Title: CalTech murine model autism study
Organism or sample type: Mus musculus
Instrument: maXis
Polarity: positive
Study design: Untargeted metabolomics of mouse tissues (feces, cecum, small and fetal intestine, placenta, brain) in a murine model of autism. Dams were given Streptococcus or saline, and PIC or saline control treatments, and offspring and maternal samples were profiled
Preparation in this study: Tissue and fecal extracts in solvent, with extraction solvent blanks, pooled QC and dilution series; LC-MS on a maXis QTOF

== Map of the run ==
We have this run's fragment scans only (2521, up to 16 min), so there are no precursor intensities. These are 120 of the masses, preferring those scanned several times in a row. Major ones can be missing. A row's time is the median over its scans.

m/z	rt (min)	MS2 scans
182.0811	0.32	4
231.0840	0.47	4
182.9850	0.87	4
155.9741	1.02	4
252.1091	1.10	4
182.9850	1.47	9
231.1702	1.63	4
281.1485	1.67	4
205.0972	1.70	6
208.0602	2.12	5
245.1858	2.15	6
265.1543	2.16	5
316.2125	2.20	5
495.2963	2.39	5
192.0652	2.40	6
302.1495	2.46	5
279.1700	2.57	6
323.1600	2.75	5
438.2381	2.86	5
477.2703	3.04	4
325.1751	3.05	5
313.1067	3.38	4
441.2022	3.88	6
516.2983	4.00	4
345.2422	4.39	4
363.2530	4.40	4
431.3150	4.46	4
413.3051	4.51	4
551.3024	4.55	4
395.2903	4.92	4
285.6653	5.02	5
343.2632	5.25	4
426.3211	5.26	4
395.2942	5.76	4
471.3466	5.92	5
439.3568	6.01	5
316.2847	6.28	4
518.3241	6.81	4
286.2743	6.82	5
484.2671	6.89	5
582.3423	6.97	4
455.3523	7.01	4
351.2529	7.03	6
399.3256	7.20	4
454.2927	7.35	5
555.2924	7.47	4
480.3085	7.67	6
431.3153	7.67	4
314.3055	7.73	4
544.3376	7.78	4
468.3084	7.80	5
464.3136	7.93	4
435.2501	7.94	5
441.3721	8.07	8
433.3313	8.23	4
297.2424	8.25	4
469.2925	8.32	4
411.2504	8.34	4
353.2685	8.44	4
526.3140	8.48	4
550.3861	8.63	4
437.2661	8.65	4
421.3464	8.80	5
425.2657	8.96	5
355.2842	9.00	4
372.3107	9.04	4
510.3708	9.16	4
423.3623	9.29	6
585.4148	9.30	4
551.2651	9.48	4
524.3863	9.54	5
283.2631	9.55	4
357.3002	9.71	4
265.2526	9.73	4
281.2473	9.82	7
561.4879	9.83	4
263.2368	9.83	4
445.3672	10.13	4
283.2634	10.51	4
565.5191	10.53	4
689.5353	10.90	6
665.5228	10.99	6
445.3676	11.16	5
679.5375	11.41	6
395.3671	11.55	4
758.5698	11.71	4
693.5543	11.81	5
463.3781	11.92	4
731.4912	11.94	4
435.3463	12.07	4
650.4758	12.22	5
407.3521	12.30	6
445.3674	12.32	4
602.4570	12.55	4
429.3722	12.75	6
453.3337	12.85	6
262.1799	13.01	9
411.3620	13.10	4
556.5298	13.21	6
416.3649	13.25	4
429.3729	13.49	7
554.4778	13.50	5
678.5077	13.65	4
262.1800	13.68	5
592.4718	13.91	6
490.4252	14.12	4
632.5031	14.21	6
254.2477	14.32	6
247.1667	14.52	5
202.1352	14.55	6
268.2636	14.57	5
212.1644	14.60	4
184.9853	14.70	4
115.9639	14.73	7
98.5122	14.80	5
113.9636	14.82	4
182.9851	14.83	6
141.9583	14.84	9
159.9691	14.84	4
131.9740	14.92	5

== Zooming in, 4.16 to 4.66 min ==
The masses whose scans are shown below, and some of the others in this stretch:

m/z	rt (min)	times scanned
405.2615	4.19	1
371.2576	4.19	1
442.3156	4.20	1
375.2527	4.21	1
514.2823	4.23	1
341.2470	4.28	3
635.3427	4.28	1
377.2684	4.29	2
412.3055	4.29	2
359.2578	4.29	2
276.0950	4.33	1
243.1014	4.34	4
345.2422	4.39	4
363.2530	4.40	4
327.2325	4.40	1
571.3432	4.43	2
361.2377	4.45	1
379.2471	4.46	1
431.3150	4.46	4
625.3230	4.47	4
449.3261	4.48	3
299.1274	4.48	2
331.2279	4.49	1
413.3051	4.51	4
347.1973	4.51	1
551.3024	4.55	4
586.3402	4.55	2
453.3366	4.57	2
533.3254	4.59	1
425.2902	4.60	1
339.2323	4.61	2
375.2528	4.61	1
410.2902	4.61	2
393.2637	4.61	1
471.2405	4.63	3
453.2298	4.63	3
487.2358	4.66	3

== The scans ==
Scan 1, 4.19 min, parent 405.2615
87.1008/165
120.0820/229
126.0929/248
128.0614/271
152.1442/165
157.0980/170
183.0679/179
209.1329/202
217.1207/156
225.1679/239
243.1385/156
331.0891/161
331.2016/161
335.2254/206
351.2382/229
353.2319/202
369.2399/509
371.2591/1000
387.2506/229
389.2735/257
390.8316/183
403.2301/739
Mass differences fit H2O to 387.2506, 2 H2O to 369.2399.

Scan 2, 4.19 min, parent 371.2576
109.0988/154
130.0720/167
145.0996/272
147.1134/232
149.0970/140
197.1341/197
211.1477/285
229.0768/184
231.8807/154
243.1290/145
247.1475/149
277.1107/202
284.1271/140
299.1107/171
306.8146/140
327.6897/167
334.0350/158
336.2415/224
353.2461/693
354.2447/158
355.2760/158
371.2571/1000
Composition C24H35O3+; not identified further. Some main peaks are unassigned, so the spectrum may be mixed.

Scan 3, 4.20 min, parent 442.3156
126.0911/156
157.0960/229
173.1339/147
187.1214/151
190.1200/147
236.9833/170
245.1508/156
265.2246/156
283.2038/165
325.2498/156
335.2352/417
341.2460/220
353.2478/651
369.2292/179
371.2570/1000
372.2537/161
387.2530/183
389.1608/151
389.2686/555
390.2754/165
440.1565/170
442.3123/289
Composition C24H44NO6+; not identified further.

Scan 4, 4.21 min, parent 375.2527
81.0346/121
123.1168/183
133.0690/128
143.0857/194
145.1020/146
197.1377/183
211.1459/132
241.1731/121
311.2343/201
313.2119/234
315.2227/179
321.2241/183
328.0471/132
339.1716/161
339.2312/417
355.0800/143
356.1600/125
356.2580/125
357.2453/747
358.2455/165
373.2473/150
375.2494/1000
Mass differences fit 2 H2O to 339.2312. Small ions: 143.0857 C11H11+, 123.1168 C9H15+.

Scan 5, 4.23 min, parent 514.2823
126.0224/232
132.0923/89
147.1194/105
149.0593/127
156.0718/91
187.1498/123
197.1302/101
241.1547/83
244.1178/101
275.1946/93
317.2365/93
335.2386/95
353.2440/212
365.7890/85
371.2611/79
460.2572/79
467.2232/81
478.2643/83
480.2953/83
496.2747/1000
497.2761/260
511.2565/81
Ion C26H44NO7S+, likely [M+H]+ of C26H43NO7S; structure open.

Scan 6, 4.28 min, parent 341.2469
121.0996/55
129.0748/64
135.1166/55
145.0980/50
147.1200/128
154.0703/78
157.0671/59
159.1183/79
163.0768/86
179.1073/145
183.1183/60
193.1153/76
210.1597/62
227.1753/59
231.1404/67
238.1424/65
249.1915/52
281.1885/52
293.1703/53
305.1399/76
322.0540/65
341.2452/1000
Best ion formula, uncertain: C23H33O2+.

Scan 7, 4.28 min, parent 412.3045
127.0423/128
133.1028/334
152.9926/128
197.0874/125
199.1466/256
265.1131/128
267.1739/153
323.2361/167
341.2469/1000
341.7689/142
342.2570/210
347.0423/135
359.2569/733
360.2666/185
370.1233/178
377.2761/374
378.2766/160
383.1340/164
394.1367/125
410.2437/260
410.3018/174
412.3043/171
[M+NH4]+ of C23H38O5; a weak lead is Norcholic acid, CC(CC(=O)O)C1CCC2C3C(O)CC4CC(O)CCC4(C)C3CC(O)C12C or something close to it.

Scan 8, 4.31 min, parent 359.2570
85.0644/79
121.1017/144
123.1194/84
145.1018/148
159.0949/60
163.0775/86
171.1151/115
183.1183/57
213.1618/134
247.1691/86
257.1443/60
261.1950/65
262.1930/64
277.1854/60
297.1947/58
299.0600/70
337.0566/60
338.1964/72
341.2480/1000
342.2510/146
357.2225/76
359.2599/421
Elutes with scan 7, and together they fit one molecule, C23H38O5, as [M+NH4]+ there and [M+H-2H2O]+ here. So this ion is probably C23H35O3+.
Peak assignments: 359.2599 precursor; 341.2480 C23H33O2+; 247.1691 C16H23O2+; 145.1018 C11H13+; 121.1017 C9H13+; 85.0644 C5H9O+

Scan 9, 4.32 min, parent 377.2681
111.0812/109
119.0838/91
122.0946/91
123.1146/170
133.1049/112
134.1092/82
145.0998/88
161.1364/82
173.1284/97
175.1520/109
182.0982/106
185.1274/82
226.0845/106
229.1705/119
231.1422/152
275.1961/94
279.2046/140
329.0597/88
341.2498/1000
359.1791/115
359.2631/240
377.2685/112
Elutes with scan 7, and the two masses fit one molecule, C23H38O5, as [M+NH4]+ there and [M+H-H2O]+ here. That would make the ion C23H37O4+.

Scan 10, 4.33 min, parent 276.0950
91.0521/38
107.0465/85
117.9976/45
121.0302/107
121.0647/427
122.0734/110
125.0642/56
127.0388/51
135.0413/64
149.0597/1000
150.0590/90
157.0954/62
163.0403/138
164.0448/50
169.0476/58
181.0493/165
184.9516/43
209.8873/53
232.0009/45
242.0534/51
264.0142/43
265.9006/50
Ion C15H15O5+, likely [M+H]+ of C15H14O5; structure open. The selected precursor is its M+1 isotope peak. (p = 0.79)

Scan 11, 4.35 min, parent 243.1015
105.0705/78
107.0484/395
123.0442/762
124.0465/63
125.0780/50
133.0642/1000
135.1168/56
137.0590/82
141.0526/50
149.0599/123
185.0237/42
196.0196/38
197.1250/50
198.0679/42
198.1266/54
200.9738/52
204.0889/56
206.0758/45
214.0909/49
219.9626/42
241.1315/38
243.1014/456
Formula C15H14O3, ion [M+H]+. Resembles Equol (Oc1ccc(C2COc3cc(O)ccc3C2)cc1) but not peak for peak; possibly an isomer.
Peak assignments: 243.1014 precursor; 149.0599 C9H9O2+; 137.0590 C8H9O2+; 133.0642 C9H9O+; 123.0442 C7H7O2+; 107.0484 C7H7O+; 105.0705 C8H9+

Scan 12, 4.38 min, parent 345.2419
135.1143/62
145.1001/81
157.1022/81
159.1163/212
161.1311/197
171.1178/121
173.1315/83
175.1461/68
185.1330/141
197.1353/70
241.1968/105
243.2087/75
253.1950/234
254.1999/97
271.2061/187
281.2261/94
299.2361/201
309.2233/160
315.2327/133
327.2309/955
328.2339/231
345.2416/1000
Composition C22H33O3+; not identified further. (p = 1.00).
Peak assignments: 345.2416 precursor; 327.2309 C22H31O2+; 299.2361 C21H31O+; 281.2261 C21H29+; 271.2061 C19H27O+; 253.1950 C19H25+; 185.1330 C14H17+; 173.1315 C13H17+; 159.1163 C12H15+; 145.1001 C11H13+

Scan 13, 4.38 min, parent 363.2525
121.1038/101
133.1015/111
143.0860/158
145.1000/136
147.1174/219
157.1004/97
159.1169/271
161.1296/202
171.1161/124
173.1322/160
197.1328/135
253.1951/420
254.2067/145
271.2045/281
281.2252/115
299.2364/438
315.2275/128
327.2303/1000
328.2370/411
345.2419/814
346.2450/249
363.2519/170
Ion C22H35O4+, likely [M+H]+ of C22H34O4; structure open. (p = 0.81). Likely class: Steroids and steroid derivatives.
Chance of each structure: Dinorhyocholic acid, CC(C(=O)O)C1CCC2C3C(O)C(O)C4CC(O)CCC4(C)C3CCC12C as [M+H-H2O]+ 0.12; CC1C(=O)OC2CC3C4CCC5CC(O)C(O)CC5(C)C4CCC3(C)C21 as [M+H]+ 0.09; CC(C(=O)O)C1CCC2C3CCC4CC(O)CCC4(C)C3C(=O)CC12C as [M+H]+ 0.08; Dinoravicholic acid, CC(C(=O)O)C1C(O)CC2C3C(O)CC4CC(O)CCC4(C)C3CCC21C as [M+H-H2O]+ 0.07; other 0.64
Peak assignments: 363.2519 precursor; 345.2419 C22H33O3+; 327.2303 C22H31O2+; 299.2364 C21H31O+; 281.2252 C21H29+; 271.2045 C19H27O+; 253.1951 C19H25+; 197.1328 C15H17+; 173.1322 C13H17+; 171.1161 C13H15+; 159.1169 C12H15+; 157.1004 C12H13+; 147.1174 C11H15+; 145.1000 C11H13+; 143.0860 C11H11+; 133.1015 C10H13+

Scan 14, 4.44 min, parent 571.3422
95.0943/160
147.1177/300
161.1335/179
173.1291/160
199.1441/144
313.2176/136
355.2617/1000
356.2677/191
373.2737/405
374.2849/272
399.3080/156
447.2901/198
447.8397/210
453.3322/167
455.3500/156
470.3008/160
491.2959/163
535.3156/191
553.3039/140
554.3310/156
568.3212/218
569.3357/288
No confident match or formula.

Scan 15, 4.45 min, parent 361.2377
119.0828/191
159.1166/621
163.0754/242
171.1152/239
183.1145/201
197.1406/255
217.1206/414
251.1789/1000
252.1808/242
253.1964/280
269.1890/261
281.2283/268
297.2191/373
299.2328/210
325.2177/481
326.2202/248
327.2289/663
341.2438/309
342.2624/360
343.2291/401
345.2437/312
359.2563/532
Composition C22H33O4+; not identified further.

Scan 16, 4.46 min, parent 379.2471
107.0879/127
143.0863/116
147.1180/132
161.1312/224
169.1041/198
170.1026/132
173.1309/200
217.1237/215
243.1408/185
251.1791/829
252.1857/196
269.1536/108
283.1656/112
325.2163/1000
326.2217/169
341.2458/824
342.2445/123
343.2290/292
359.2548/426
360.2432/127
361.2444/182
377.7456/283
Composition C22H35O5+; not identified further.

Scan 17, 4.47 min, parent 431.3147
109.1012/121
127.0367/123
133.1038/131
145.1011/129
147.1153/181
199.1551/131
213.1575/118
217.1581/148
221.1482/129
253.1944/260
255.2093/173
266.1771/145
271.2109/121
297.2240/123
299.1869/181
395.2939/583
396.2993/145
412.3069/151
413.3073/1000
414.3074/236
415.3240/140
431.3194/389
Mass differences fit 2 H2O to 395.2939. Small ions: 145.1011 C11H13+, 109.1012 C8H13+.

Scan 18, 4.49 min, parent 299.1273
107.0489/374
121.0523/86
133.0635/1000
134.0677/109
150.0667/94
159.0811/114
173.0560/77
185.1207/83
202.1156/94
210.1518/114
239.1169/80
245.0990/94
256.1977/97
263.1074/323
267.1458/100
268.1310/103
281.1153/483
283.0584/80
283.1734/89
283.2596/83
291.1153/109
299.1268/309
Composition C18H19O4+; not identified further.

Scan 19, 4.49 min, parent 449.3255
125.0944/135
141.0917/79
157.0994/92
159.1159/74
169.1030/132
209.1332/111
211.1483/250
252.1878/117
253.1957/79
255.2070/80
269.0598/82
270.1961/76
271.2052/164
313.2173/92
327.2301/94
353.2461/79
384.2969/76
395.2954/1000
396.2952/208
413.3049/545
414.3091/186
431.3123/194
Best ion formula, uncertain: C27H45O5+. This scan alone may not settle the call. (p = 0.86).
Peak assignments: 413.3049 C27H41O3+; 395.2954 C27H39O2+; 353.2461 C24H33O2+; 271.2052 C19H27O+; 211.1483 C16H19+; 159.1159 C12H15+; 141.0917 C8H13O2+

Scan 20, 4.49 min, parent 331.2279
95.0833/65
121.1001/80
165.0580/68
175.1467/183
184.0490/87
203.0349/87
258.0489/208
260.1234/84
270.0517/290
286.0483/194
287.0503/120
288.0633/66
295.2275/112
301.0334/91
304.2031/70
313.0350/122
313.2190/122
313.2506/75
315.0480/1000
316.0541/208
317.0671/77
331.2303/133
Best ion formula, uncertain: C21H31O3+. This scan alone may not settle the call.

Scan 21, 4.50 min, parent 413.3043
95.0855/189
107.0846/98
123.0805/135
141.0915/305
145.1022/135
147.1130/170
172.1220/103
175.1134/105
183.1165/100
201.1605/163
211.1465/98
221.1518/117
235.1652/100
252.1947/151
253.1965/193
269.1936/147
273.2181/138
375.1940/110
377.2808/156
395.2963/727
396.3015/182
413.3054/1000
Ion C27H41O3+, likely [M+H]+ of C27H40O3; structure open.

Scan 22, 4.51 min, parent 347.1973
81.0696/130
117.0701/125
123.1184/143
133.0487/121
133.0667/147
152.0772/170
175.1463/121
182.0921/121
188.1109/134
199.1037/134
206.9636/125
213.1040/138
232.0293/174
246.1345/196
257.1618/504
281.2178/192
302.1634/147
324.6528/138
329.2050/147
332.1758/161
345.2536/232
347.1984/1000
Small ions: 117.0701 C9H9+, 81.0696 C6H9+.

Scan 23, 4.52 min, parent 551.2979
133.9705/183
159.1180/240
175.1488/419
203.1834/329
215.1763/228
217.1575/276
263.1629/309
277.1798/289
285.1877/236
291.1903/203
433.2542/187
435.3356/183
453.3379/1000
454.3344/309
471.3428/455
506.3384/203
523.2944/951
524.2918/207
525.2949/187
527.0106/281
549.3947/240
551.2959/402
Unknown.

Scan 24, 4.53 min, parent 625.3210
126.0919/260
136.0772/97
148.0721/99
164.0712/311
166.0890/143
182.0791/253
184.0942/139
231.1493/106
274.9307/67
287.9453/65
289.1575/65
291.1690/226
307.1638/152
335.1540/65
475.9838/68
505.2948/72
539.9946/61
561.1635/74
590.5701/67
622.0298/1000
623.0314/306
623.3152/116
Best ion formula, uncertain: C33H45N4O8+. The call may need more than this one scan. Some main peaks are unassigned, so the spectrum may be mixed.

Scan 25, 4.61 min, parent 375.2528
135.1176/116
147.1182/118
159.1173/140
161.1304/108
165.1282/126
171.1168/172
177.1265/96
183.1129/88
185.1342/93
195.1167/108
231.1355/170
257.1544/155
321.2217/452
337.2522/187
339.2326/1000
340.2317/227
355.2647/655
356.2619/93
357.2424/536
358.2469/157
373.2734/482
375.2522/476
Composition C23H35O4+; not identified further. Possibly formed in the source. (p = 1.00).
Peak assignments: 375.2522 precursor; 357.2424 C23H33O3+; 339.2326 C23H31O2+; 321.2217 C23H29O+; 195.1167 C15H15+; 177.1265 C12H17O+; 171.1168 C13H15+; 159.1173 C12H15+; 135.1176 C10H15+

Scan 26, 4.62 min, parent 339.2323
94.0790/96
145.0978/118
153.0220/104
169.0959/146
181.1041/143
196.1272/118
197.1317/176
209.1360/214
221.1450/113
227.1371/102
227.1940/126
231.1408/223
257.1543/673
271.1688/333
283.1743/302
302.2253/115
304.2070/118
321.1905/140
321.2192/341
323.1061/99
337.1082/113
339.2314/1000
Best ion formula, uncertain: C23H31O2+. Possibly formed in the source.

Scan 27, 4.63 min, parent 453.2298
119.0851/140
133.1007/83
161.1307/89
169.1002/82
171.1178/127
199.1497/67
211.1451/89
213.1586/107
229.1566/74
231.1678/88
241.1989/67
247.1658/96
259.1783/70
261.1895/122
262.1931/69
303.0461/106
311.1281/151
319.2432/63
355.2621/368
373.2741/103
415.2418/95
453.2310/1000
Best ion formula, uncertain: C24H37O6S+.

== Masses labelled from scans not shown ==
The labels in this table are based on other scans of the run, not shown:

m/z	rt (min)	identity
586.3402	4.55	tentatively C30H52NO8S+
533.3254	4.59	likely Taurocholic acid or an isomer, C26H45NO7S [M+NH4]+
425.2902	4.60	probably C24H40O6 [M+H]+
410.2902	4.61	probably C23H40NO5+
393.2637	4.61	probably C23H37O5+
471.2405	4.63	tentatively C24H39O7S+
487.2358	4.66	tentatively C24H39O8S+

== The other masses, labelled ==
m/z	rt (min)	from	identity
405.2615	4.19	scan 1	unassigned
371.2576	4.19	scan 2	probably C24H35O3+ (the spectrum may be mixed)
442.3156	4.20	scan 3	probably C24H44NO6+
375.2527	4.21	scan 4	unassigned
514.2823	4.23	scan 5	probably C26H43NO7S [M+H]+
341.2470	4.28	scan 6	tentatively C23H33O2+
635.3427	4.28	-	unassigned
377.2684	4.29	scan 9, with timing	probably [M+H-H2O]+ of the molecule that gives 412.3055 (tentatively Norcholic acid or an isomer)
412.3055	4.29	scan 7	tentatively Norcholic acid or an isomer, C23H38O5 [M+NH4]+
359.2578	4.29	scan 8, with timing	probably [M+H-2H2O]+ of the molecule that gives 412.3055 (tentatively Norcholic acid or an isomer)
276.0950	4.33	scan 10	perhaps an isotope peak of C15H15O5+
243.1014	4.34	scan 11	tentatively Equol or an isomer, C15H14O3 [M+H]+
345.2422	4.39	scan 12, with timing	probably [M+H-H2O]+ of the molecule that gives 363.2530 (C22H34O4)
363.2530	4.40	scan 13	probably C22H34O4 [M+H]+
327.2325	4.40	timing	probably [M+H-2H2O]+ of the molecule that gives 363.2530 (C22H34O4)
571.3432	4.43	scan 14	unassigned
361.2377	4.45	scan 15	probably C22H33O4+
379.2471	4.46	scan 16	probably C22H35O5+
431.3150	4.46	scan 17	unassigned
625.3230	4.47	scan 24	tentatively C33H45N4O8+ (the spectrum may be mixed)
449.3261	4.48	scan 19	tentatively C27H45O5+
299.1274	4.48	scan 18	probably C18H19O4+
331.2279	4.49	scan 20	tentatively C21H31O3+
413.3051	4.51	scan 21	probably C27H40O3 [M+H]+
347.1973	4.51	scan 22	unassigned
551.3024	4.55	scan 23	unassigned
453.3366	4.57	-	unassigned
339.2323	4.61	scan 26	tentatively C23H31O2+
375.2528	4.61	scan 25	C23H35O4+
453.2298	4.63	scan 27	tentatively C24H37O6S+

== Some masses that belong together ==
- At 4.29 min, 3 masses probably come from one molecule, tentatively Norcholic acid or an isomer (C23H38O5): 412.3055 [M+NH4]+, 377.2684 [M+H-H2O]+ and 359.2578 [M+H-2H2O]+.
- At 4.40 min, 3 masses probably come from one molecule, C22H34O4: 363.2530 [M+H]+, 345.2422 [M+H-H2O]+ and 327.2325 [M+H-2H2O]+.